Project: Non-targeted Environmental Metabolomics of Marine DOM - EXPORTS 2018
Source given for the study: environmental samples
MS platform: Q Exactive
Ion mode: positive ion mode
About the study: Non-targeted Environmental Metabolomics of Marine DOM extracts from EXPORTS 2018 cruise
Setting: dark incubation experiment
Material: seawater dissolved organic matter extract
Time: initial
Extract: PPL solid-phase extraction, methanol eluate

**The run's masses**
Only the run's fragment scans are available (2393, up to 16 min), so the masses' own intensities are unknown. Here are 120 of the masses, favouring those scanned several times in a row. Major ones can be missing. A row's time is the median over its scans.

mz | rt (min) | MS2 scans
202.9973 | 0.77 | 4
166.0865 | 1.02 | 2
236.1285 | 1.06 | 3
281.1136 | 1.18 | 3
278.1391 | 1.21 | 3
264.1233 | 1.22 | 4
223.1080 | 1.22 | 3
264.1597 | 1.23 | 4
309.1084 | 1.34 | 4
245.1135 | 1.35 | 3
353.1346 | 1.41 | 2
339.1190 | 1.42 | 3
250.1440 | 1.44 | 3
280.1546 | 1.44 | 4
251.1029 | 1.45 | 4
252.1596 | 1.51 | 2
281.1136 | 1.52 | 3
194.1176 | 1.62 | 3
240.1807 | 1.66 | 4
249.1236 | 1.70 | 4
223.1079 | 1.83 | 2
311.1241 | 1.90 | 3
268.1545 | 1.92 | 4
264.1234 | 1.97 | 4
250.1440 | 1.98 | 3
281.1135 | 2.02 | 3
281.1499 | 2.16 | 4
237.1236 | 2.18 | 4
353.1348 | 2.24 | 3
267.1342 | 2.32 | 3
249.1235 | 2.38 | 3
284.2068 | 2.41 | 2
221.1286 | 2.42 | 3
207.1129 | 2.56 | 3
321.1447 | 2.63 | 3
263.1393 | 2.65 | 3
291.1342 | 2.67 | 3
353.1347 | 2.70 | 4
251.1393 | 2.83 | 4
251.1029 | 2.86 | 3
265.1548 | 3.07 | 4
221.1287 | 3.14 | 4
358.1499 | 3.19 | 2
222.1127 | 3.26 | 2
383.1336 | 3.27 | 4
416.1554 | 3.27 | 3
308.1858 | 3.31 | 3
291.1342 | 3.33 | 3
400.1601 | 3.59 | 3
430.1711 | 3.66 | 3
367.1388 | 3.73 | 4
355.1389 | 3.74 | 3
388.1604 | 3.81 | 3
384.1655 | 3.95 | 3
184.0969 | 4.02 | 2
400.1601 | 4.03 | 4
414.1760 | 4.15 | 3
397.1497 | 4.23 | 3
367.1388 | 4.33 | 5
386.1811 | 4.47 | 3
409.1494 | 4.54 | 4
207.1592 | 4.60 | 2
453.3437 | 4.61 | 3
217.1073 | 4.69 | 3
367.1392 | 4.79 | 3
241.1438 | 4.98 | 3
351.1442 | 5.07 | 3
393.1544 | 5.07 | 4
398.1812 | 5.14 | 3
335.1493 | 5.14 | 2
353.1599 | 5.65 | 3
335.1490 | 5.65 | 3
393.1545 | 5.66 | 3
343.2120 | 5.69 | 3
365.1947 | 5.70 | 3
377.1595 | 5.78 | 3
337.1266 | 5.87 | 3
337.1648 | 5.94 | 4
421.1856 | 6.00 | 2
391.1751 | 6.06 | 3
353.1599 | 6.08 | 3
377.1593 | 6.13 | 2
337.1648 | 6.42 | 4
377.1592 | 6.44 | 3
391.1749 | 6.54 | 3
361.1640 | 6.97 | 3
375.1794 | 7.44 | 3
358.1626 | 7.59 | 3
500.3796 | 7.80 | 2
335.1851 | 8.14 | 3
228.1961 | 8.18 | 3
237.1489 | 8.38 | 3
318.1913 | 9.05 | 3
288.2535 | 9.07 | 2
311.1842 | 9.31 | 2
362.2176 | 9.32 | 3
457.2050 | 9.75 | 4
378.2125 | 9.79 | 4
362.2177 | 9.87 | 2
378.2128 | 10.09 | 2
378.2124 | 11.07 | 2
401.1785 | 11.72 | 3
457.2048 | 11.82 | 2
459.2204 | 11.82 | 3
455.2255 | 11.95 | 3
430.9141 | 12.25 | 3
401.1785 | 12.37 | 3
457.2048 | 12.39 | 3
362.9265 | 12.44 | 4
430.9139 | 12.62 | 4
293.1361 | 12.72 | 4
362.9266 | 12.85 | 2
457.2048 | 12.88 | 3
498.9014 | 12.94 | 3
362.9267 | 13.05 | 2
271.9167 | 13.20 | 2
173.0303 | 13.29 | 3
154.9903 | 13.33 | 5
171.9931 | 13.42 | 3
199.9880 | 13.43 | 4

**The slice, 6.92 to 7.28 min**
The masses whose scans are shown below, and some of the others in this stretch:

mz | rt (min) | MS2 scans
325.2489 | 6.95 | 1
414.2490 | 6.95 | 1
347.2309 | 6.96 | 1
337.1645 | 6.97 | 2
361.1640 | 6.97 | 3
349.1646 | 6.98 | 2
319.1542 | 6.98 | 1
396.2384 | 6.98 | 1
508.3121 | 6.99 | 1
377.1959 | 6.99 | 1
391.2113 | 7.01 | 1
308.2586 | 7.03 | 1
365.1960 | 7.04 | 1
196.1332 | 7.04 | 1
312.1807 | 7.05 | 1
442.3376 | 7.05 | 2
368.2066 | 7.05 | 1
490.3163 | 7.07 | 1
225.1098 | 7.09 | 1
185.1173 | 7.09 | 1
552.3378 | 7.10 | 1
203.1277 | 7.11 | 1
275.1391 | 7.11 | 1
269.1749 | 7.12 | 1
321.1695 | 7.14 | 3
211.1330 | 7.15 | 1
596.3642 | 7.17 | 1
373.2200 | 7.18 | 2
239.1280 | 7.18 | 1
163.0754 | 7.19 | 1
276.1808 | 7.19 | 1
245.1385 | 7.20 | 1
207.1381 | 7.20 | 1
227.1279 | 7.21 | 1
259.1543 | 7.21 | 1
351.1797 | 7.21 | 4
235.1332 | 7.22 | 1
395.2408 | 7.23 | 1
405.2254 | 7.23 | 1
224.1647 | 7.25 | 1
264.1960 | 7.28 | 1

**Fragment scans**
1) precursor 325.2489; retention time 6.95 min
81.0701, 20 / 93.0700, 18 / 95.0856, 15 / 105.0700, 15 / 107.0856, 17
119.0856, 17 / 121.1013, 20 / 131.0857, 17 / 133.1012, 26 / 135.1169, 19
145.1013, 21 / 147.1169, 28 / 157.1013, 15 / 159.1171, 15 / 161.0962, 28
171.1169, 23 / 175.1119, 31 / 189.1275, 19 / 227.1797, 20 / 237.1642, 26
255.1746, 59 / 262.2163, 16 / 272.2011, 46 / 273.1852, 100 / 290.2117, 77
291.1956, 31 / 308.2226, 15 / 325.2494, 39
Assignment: Tentative composition C18H33N2O3+. This ion alone may not settle the call.
Fragment ions: 325.2494 precursor; 308.2226 C18H30NO3+ (NH3 lost); 290.2117 C18H28NO2+ (H2O + NH3 lost); 272.2011 C18H26NO+ (2 H2O + NH3 lost); 262.2163 C17H28NO+ (CH5NO2 lost); 227.1797 C17H23+; 175.1119 C12H15O+; 171.1169 C13H15+; 161.0962 C11H13O+; 159.1171 C12H15+; 157.1013 C12H13+; 147.1169 C11H15+ (C7H18N2O3 lost); 145.1013 C11H13+; 135.1169 C10H15+ (C8H18N2O3 lost); 133.1012 C10H13+ (C8H20N2O3 lost); 131.0857 C10H11+; 121.1013 C9H13+; 119.0856 C9H11+; 107.0856 C8H11+; 105.0700 C8H9+; 95.0856 C7H11+; 93.0700 C7H9+; 81.0701 C6H9+

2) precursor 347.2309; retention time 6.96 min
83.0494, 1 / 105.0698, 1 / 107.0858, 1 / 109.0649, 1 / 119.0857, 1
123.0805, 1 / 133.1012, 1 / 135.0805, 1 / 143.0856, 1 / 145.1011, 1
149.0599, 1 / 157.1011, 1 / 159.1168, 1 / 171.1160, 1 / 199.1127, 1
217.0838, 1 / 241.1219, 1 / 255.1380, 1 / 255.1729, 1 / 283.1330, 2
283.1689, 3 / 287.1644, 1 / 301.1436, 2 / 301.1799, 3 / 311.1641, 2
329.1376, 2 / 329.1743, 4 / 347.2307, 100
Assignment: Small ions: 159.1168 C12H15+, 157.1011 C12H13+, 145.1011 C11H13+, 143.0856 C11H11+, 135.0805 C9H11O+, 133.1012 C10H13+, 119.0857 C9H11+, 109.0649 C7H9O+, 107.0858 C8H11+, 105.0698 C8H9+, 83.0494 C5H7O+.

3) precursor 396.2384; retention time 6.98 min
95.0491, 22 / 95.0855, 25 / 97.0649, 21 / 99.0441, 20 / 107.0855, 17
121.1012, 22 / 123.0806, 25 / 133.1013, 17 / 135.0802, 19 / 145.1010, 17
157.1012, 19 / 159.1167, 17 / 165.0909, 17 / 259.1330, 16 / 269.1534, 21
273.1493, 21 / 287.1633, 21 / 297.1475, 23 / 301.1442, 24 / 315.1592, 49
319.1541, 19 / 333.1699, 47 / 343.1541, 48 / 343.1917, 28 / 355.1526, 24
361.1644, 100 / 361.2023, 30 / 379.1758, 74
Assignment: Likely formula C21H30O6 ([M+NH4]+, ion C21H34NO6+).
Fragment ions: 333.1699 C19H25O5+; 319.1541 C18H23O5+; 315.1592 C19H23O4+; 301.1442 C18H21O4+; 269.1534 C18H21O2+; 165.0909 C10H13O2+; 159.1167 C12H15+; 157.1012 C12H13+; 145.1010 C11H13+; 135.0802 C9H11O+; 133.1013 C10H13+; 121.1012 C9H13+; 107.0855 C8H11+; 99.0441 C5H7O2+; 97.0649 C6H9O+; 95.0855 C7H11+; 95.0491 C6H7O+

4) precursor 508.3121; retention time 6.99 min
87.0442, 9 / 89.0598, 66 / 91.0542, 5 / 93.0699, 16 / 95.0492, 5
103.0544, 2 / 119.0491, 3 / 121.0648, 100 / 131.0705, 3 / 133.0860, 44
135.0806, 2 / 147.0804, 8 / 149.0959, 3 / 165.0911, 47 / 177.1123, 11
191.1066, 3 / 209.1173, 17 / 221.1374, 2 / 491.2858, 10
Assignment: [M+NH4]+ of C24H42O10, probably OCCOCCOCCOCCOCCOCCOCCOCCOCCOc1ccccc1. Class: Phenol ethers.
Fragment ions: 491.2858 C24H43O10+ (NH3 lost); 209.1173 C12H17O3+ (*CCOCCOCCOc1ccccc1); 177.1123 C8H17O4+ (*CCOCCOCCOCCO); 165.0911 C10H13O2+ (*CCOCCOc1ccccc1); 147.0804 C10H11O+; 133.0860 C6H13O3+ (*CCOCCOCCO); 121.0648 C8H9O+ (*CCOc1ccccc1); 95.0492 C6H7O+ (*Oc1ccccc1); 93.0699 C7H9+; 91.0542 C7H7+; 89.0598 C4H9O2+ (*CCOCCO); 87.0442 C4H7O2+
Candidates for C24H42O10 [M+NH4]+, with the chance of each: OCCOCCOCCOCCOCCOCCOCCOCCOCCOc1ccccc1: 0.76; not listed: 0.24

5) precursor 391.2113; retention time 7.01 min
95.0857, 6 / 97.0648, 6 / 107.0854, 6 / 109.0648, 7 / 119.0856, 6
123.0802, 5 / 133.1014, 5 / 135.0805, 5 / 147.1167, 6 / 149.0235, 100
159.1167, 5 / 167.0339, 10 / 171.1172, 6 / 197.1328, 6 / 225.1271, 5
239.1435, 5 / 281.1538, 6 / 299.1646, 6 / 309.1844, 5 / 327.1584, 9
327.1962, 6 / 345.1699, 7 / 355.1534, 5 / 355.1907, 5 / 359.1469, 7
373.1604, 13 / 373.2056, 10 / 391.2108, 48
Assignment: Likely formula C22H30O6 ([M+H]+, ion C22H31O6+).
Fragment ions: 391.2108 precursor; 355.1907 C22H27O4+ (2 H2O lost); 345.1699 C20H25O5+ (C2H6O lost); 327.1962 C21H27O3+ (CH2O2 + H2O lost); 327.1584 C20H23O4+; 309.1844 C21H25O2+; 299.1646 C19H23O3+ (C3H8O3 lost); 281.1538 C19H21O2+; 239.1435 C17H19O+ (C5H12O5 lost); 225.1271 C16H17O+ (C6H14O5 lost); 197.1328 C15H17+ (C7H14O6 lost); 171.1172 C13H15+; 167.0339 C8H7O4+; 159.1167 C12H15+; 149.0235 C8H5O3+; 147.1167 C11H15+; 135.0805 C9H11O+; 133.1014 C10H13+; 119.0856 C9H11+; 109.0648 C7H9O+; 107.0854 C8H11+; 97.0648 C6H9O+; 95.0857 C7H11+

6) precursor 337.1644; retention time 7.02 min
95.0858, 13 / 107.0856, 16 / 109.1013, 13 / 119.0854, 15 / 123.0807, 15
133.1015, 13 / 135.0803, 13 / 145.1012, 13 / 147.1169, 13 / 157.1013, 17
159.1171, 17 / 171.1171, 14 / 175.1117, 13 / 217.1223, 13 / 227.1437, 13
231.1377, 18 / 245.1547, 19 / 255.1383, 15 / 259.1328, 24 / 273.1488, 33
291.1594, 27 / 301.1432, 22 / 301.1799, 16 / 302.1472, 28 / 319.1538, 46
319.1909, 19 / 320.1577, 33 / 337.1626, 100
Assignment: Mass differences fit H2O to 319.1538, 2 H2O to 301.1432, CH2O2 to 291.1594, CH2O2 + H2O to 273.1488. Small ions: 171.1171 C13H15+, 159.1171 C12H15+, 157.1013 C12H13+, 147.1169 C11H15+, 145.1012 C11H13+, 135.0803 C9H11O+, 133.1015 C10H13+, 119.0854 C9H11+, 109.1013 C8H13+, 107.0856 C8H11+, 95.0858 C7H11+.

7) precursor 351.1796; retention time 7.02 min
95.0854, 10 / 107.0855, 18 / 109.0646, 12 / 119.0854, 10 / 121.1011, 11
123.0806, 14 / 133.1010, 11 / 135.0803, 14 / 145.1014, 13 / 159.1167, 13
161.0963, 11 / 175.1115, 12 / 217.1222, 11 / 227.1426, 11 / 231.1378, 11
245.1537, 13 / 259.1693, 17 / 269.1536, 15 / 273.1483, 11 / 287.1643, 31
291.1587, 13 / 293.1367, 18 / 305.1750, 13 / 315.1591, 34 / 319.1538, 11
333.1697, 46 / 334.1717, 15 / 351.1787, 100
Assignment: Likely formula C19H26O6 ([M+H]+, ion C19H27O6+).
Fragment ions: 351.1787 precursor; 333.1697 C19H25O5+ (H2O lost); 319.1538 C18H23O5+ (CH4O lost); 315.1591 C19H23O4+ (2 H2O lost); 305.1750 C18H25O4+ (CH2O2 lost); 291.1587 C17H23O4+ (C2H4O2 lost); 287.1643 C18H23O3+ (CH2O2 + H2O lost); 273.1483 C17H21O3+ (C2H6O3 lost); 269.1536 C18H21O2+; 259.1693 C17H23O2+ (C2H4O4 lost); 245.1537 C16H21O2+ (C3H6O4 lost); 231.1378 C15H19O2+ (C4H8O4 lost); 227.1426 C16H19O+ (C3H8O5 lost); 217.1222 C14H17O2+ (C5H10O4 lost); 175.1115 C12H15O+ (C7H12O5 lost); 161.0963 C11H13O+ (C8H14O5 lost); 159.1167 C12H15+ (C7H12O6 lost); 145.1014 C11H13+; 135.0803 C9H11O+; 133.1010 C10H13+; 121.1011 C9H13+; 119.0854 C9H11+; 109.0646 C7H9O+; 107.0855 C8H11+; 95.0854 C7H11+

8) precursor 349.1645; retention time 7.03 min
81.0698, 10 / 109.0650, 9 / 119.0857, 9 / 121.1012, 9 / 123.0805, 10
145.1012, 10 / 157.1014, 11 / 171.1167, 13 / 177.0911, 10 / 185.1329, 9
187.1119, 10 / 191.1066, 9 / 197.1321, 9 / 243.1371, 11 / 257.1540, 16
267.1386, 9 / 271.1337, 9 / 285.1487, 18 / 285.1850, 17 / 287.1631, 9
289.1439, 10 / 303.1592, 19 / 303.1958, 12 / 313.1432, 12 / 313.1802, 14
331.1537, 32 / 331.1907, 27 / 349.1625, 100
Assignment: Mass differences fit H2O to 331.1537, 2 H2O to 313.1432, CH2O2 to 303.1592, CH2O2 + H2O to 285.1487. Small ions: 171.1167 C13H15+, 157.1014 C12H13+, 145.1012 C11H13+, 121.1012 C9H13+, 119.0857 C9H11+, 109.0650 C7H9O+, 81.0698 C6H9+.

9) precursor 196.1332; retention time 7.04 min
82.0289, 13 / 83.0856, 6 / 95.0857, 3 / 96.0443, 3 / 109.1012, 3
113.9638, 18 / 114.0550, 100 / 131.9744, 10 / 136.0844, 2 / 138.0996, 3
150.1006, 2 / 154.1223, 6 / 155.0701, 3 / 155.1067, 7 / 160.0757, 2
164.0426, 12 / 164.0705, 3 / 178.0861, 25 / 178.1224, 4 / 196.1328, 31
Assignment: Composition C11H18NO2+; not identified further.
Fragment ions: 196.1328 precursor; 178.1224 C11H16NO+ (H2O lost); 155.1067 C9H15O2+ (C2H3N lost); 154.1223 C9H16NO+ (C2H2O lost); 114.0550 C5H8NO2+ (C6H10 lost); 83.0856 C6H11+ (C5H7NO2 lost); 82.0289 C4H4NO+ (C7H14O lost)

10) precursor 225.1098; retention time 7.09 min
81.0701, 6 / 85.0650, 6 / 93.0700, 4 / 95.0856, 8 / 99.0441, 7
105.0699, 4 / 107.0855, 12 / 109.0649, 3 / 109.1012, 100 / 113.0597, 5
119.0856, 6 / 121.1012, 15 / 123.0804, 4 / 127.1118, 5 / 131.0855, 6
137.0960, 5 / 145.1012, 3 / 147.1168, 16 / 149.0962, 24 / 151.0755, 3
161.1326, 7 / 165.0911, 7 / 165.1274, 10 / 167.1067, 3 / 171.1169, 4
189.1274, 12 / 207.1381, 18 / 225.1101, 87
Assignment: Tentative composition C10H18NaO4+.
Fragment ions: 225.1101 precursor; 165.0911 C10H13O2+; 149.0962 C10H13O+; 137.0960 C9H13O+; 131.0855 C10H11+; 127.1118 C8H15O+ (C2H3NaO3 lost); 121.1012 C9H13+; 119.0856 C9H11+; 113.0597 C6H9O2+ (C4H9NaO2 lost); 109.1012 C8H13+ (C2H5NaO4 lost); 107.0855 C8H11+; 105.0699 C8H9+; 99.0441 C5H7O2+ (C5H11NaO2 lost); 95.0856 C7H11+ (C3H7NaO4 lost); 93.0700 C7H9+; 85.0650 C5H9O+ (C5H9NaO3 lost); 81.0701 C6H9+ (C4H9NaO4 lost)

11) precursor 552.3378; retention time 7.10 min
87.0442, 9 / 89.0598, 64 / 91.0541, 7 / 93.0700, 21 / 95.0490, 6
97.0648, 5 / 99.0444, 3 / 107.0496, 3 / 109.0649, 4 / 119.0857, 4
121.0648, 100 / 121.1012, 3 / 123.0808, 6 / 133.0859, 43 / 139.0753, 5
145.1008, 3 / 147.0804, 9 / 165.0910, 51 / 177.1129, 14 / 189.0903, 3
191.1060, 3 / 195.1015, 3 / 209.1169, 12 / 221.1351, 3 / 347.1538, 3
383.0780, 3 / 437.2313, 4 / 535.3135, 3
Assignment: [M+NH4]+ of C26H46O11, probably OCCOCCOCCOCCOCCOCCOCCOCCOCCOCCOc1ccccc1. Class: Phenol ethers.
Fragment ions: 209.1169 C12H17O3+ (*CCOCCOCCOc1ccccc1); 177.1129 C8H17O4+ (*CCOCCOCCOCCO); 165.0910 C10H13O2+ (*CCOCCOc1ccccc1); 147.0804 C10H11O+; 139.0753 C8H11O2+ (*OCCOc1ccccc1); 133.0859 C6H13O3+ (*CCOCCOCCO); 121.0648 C8H9O+ (*CCOc1ccccc1); 109.0649 C7H9O+ (*COc1ccccc1); 97.0648 C6H9O+; 95.0490 C6H7O+ (*Oc1ccccc1); 93.0700 C7H9+; 91.0541 C7H7+; 89.0598 C4H9O2+ (*CCOCCO); 87.0442 C4H7O2+
Candidates for C26H46O11 [M+NH4]+, with the chance of each: OCCOCCOCCOCCOCCOCCOCCOCCOCCOCCOc1ccccc1: 0.73; not listed: 0.27

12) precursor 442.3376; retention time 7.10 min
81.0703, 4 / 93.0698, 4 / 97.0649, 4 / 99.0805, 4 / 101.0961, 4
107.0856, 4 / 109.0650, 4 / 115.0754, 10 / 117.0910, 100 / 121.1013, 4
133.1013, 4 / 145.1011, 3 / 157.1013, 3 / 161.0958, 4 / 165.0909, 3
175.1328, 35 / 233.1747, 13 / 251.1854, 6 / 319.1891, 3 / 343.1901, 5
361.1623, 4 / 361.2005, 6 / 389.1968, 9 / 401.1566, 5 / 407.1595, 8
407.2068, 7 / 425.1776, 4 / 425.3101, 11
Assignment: [M+NH4]+ of C21H44O8, probably PPG (7), CC(O)COC(C)COC(C)COC(C)COC(C)COC(C)COC(C)CO. Class: Organooxygen compounds.
Fragment ions: 425.3101 C21H45O8+ (NH3 lost); 251.1854 C12H27O5+ (C9H21NO3 lost); 233.1747 C12H25O4+; 175.1328 C9H19O3+; 121.1013 C9H13+; 117.0910 C6H13O2+; 115.0754 C6H11O2+; 109.0650 C7H9O+; 107.0856 C8H11+; 101.0961 C6H13O+; 99.0805 C6H11O+; 97.0649 C6H9O+; 81.0703 C6H9+
Candidates for C21H44O8 [M+NH4]+, with the chance of each: PPG (7), CC(O)COC(C)COC(C)COC(C)COC(C)COC(C)COC(C)CO: 0.71; CC(O)COCC(C)OCC(C)OCC(C)OCC(C)OCC(C)OCC(C)O: 0.04; not listed: 0.25

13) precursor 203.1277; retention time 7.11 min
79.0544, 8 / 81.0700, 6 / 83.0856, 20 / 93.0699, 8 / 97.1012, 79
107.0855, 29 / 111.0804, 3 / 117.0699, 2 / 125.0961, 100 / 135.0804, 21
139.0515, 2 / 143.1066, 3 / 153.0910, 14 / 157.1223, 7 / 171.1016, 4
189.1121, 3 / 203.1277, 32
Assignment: Tentatively COC(=O)CCCCCCCC(=O)O (C10H18O4, [M+H]+).
Fragment ions: 203.1277 precursor; 171.1016 C9H15O3+ (CH4O lost); 157.1223 C9H17O2+ (CH2O2 lost); 153.0910 C9H13O2+; 135.0804 C9H11O+; 125.0961 C8H13O+ (C2H6O3 lost); 107.0855 C8H11+; 97.1012 C7H13+ (C3H6O4 lost); 93.0699 C7H9+; 83.0856 C6H11+ (C4H8O4 lost); 81.0700 C6H9+ (C4H10O4 lost); 79.0544 C6H7+
Candidates for C10H18O4 [M+H]+, with the chance of each: COC(=O)CCCCCCCC(=O)O: 0.66; Sebacic acid, O=C(O)CCCCCCCCC(=O)O: 0.09; not listed: 0.25

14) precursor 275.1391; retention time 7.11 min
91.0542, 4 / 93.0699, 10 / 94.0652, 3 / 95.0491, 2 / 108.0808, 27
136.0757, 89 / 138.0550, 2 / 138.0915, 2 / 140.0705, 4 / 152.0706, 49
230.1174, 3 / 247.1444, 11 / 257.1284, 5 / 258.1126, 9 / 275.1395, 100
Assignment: Likely formula C15H18N2O3 ([M+H]+, ion C15H19N2O3+).
Fragment ions: 275.1395 precursor; 258.1126 C15H16NO3+ (NH3 lost); 257.1284 C15H17N2O2+ (H2O lost); 247.1444 C14H19N2O2+ (CO lost); 152.0706 C8H10NO2+ (C7H9NO lost); 140.0705 C7H10NO2+ (C8H9NO lost); 136.0757 C8H10NO+ (C7H9NO2 lost); 108.0808 C7H10N+ (C8H9NO3 lost); 93.0699 C7H9+ (C8H10N2O3 lost); 91.0542 C7H7+ (C8H12N2O3 lost)

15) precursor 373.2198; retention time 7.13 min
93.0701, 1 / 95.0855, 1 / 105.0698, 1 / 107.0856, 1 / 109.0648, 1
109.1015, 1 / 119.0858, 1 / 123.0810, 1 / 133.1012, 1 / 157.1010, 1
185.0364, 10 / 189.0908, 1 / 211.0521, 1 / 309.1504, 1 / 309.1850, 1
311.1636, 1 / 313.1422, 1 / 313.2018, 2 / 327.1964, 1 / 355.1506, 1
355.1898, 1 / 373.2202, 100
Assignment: Tentative composition C17H34NaO7+. This ion alone may not settle the call.

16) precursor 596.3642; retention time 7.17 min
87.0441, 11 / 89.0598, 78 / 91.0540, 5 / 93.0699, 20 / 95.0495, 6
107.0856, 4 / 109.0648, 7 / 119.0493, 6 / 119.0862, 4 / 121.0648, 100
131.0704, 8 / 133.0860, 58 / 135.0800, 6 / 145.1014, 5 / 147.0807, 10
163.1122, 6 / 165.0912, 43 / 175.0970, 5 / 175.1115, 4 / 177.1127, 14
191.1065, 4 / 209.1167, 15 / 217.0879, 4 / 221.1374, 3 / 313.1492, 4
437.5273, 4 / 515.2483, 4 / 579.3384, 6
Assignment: [M+NH4]+ of C28H50O12, probably OCCOCCOCCOCCOCCOCCOCCOCCOCCOCCOCCOc1ccccc1. Class: Phenol ethers.
Fragment ions: 579.3384 C28H51O12+ (NH3 lost); 209.1167 C12H17O3+ (*CCOCCOCCOc1ccccc1); 177.1127 C8H17O4+ (*CCOCCOCCOCCO); 175.0970 C8H15O4+; 165.0912 C10H13O2+ (*CCOCCOc1ccccc1); 163.1122 C11H15O+; 147.0807 C10H11O+; 145.1014 C11H13+; 135.0800 C9H11O+; 133.0860 C6H13O3+ (*CCOCCOCCO); 131.0704 C6H11O3+; 121.0648 C8H9O+ (*CCOc1ccccc1); 119.0493 C8H7O+; 109.0648 C7H9O+ (*COc1ccccc1); 95.0495 C6H7O+ (*Oc1ccccc1); 93.0699 C7H9+; 91.0540 C7H7+; 89.0598 C4H9O2+ (*CCOCCO); 87.0441 C4H7O2+
Candidates for C28H50O12 [M+NH4]+, with the chance of each: OCCOCCOCCOCCOCCOCCOCCOCCOCCOCCOCCOc1ccccc1: 0.76; not listed: 0.24

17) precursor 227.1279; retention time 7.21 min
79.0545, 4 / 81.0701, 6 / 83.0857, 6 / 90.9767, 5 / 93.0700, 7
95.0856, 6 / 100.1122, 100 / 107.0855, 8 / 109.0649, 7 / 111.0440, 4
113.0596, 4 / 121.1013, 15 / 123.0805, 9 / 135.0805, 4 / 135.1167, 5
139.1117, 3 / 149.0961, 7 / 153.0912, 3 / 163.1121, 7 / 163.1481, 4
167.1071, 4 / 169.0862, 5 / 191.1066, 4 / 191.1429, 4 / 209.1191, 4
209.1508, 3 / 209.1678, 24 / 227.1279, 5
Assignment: Likely formula C12H18O4 ([M+H]+, ion C12H19O4+). Much of the strong signal is not assigned to this ion.

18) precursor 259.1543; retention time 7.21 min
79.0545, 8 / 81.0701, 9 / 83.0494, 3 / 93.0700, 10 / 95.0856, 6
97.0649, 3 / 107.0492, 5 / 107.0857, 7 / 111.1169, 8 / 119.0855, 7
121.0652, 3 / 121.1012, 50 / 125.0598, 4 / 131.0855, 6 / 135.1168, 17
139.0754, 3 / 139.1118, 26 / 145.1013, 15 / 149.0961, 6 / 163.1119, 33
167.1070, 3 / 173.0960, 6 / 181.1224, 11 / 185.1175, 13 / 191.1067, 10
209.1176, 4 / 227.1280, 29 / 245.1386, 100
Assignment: Likely formula C13H22O5 ([M+H]+, ion C13H23O5+).
Fragment ions: 245.1386 C12H21O5+ (CH2 lost); 227.1280 C12H19O4+ (CH4O lost); 191.1067 C12H15O2+; 185.1175 C10H17O3+ (C3H6O2 lost); 181.1224 C11H17O2+ (C2H6O3 lost); 173.0960 C12H13O+; 163.1119 C11H15O+; 149.0961 C10H13O+; 145.1013 C11H13+; 139.1118 C9H15O+ (C4H8O4 lost); 135.1168 C10H15+ (C3H8O5 lost); 131.0855 C10H11+; 125.0598 C7H9O2+ (C6H14O3 lost); 121.1012 C9H13+ (C4H10O5 lost); 119.0855 C9H11+; 111.1169 C8H15+ (C5H8O5 lost); 107.0857 C8H11+ (C5H12O5 lost); 107.0492 C7H7O+; 95.0856 C7H11+ (C6H12O5 lost); 93.0700 C7H9+ (C6H14O5 lost); 81.0701 C6H9+ (C7H14O5 lost); 79.0545 C6H7+ (C7H16O5 lost)

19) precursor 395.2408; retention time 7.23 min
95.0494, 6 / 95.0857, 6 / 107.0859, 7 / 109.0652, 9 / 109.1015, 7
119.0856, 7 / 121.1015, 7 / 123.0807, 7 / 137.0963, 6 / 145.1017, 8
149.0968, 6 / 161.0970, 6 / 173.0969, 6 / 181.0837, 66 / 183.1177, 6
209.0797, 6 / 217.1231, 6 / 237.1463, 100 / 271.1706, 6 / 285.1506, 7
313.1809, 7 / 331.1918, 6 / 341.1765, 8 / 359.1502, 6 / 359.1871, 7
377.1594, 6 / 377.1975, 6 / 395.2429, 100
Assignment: Tentative composition C20H36NaO6+.
Fragment ions: 395.2429 precursor; 237.1463 C12H22NaO3+ (C8H14O3 lost); 217.1231 C14H17O2+; 183.1177 C14H15+; 181.0837 C8H14NaO3+; 173.0969 C12H13O+; 161.0970 C11H13O+; 149.0968 C10H13O+; 145.1017 C11H13+; 137.0963 C9H13O+; 121.1015 C9H13+; 119.0856 C9H11+; 109.1015 C8H13+; 109.0652 C7H9O+; 107.0859 C8H11+; 95.0857 C7H11+; 95.0494 C6H7O+

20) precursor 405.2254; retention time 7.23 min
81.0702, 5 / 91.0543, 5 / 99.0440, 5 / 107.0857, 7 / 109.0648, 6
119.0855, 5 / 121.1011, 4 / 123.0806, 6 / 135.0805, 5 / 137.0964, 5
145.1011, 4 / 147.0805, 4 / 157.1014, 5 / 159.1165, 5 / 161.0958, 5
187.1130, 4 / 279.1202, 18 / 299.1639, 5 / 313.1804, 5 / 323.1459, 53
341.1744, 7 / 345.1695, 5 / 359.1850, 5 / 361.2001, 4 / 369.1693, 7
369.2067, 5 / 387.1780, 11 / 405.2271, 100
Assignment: Tentative composition C21H34NaO6+. The call may need more than this one scan.
Fragment ions: 405.2271 precursor; 323.1459 C15H24NaO6+ (C6H10 lost); 313.1804 C20H25O3+; 299.1639 C19H23O3+; 279.1202 C13H20NaO5+ (C8H14O lost); 161.0958 C11H13O+; 159.1165 C12H15+; 157.1014 C12H13+; 147.0805 C10H11O+; 145.1011 C11H13+; 137.0964 C9H13O+; 135.0805 C9H11O+; 121.1011 C9H13+; 119.0855 C9H11+; 109.0648 C7H9O+; 107.0857 C8H11+; 99.0440 C5H7O2+; 91.0543 C7H7+; 81.0702 C6H9+

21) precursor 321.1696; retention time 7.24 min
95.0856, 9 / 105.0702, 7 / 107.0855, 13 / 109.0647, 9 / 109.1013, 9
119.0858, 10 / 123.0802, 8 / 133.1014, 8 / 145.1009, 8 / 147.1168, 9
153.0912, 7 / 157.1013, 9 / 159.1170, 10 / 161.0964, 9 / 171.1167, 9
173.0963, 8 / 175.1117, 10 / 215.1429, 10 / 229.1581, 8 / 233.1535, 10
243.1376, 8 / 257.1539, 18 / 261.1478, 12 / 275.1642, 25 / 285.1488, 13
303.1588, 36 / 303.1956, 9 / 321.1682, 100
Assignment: Composition C18H25O5+; not identified further.
Fragment ions: 321.1682 precursor; 303.1588 C18H23O4+ (H2O lost); 285.1488 C18H21O3+ (2 H2O lost); 275.1642 C17H23O3+ (CH2O2 lost); 261.1478 C16H21O3+ (C2H4O2 lost); 257.1539 C17H21O2+ (CH2O2 + H2O lost); 243.1376 C16H19O2+ (C2H6O3 lost); 233.1535 C15H21O2+ (C3H4O3 lost); 229.1581 C16H21O+ (C2H4O4 lost); 215.1429 C15H19O+ (C3H6O4 lost); 175.1117 C12H15O+ (C6H10O4 lost); 173.0963 C12H13O+ (C6H12O4 lost); 171.1167 C13H15+ (C5H10O5 lost); 161.0964 C11H13O+ (C7H12O4 lost); 159.1170 C12H15+ (C6H10O5 lost); 157.1013 C12H13+ (C6H12O5 lost); 153.0912 C9H13O2+ (C9H12O3 lost); 147.1168 C11H15+ (C7H10O5 lost); 145.1009 C11H13+ (C7H12O5 lost); 133.1014 C10H13+ (C8H12O5 lost); 119.0858 C9H11+; 109.1013 C8H13+; 109.0647 C7H9O+; 107.0855 C8H11+; 105.0702 C8H9+; 95.0856 C7H11+

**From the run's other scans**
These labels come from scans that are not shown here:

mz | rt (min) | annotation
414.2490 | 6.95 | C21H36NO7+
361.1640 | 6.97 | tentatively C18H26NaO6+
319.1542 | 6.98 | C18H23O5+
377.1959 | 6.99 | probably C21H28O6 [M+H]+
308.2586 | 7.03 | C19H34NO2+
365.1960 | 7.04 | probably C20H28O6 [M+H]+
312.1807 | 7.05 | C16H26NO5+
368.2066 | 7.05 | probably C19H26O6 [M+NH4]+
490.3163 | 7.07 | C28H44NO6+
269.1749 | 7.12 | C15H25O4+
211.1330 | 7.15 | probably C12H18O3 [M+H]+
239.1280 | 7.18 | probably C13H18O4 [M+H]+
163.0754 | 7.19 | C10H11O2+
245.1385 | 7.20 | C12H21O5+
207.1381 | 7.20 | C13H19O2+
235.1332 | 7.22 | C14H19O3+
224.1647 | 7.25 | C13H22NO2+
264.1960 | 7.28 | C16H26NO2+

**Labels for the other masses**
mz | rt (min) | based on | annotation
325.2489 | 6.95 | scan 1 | tentatively C18H33N2O3+
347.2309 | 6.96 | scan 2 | unlabelled
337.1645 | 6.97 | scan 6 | unlabelled
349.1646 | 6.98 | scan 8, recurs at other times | unlabelled (perhaps background, or a peak's tail)
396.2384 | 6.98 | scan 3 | probably C21H30O6 [M+NH4]+
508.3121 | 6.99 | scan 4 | likely OCCOCCOCCOCCOCCOCCOCCOCCOCCOc1ccccc1, C24H42O10 [M+NH4]+, usually a lab contaminant
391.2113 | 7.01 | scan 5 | probably C22H30O6 [M+H]+
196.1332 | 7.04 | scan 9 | C11H18NO2+
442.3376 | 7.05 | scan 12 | likely PPG (7), C21H44O8 [M+NH4]+, usually a lab contaminant
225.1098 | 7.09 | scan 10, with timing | probably [M+Na]+ of the molecule that gives 203.1277 (tentatively COC(=O)CCCCCCCC(=O)O)
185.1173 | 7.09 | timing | probably [M+H-H2O]+ of the molecule that gives 203.1277 (tentatively COC(=O)CCCCCCCC(=O)O)
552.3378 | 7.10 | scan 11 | likely OCCOCCOCCOCCOCCOCCOCCOCCOCCOCCOc1ccccc1, C26H46O11 [M+NH4]+, usually a lab contaminant
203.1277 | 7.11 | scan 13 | tentatively COC(=O)CCCCCCCC(=O)O, C10H18O4 [M+H]+
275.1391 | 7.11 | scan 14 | probably C15H18N2O3 [M+H]+
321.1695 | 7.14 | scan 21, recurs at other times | C18H25O5+ (perhaps background, or a peak's tail)
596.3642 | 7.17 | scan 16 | likely OCCOCCOCCOCCOCCOCCOCCOCCOCCOCCOCCOc1ccccc1, C28H50O12 [M+NH4]+, usually a lab contaminant
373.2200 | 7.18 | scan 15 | tentatively C17H34NaO7+
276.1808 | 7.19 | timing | probably [M+NH4]+ of the molecule that gives 259.1543 (C13H22O5)
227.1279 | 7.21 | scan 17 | probably C12H18O4 [M+H]+ (the spectrum may be mixed)
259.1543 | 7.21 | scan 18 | probably C13H22O5 [M+H]+
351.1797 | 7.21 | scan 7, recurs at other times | probably C19H26O6 [M+H]+ (perhaps background, or a peak's tail)
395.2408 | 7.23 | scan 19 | tentatively C20H36NaO6+
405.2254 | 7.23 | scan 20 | tentatively C21H34NaO6+

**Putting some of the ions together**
- At 7.11 min, 3 masses probably come from one molecule, tentatively COC(=O)CCCCCCCC(=O)O (C10H18O4): 203.1277 [M+H]+, 225.1098 [M+Na]+ and 185.1173 [M+H-H2O]+.
- At 7.21 min, 2 masses probably come from one molecule, C13H22O5: 259.1543 [M+H]+ and 276.1808 [M+NH4]+.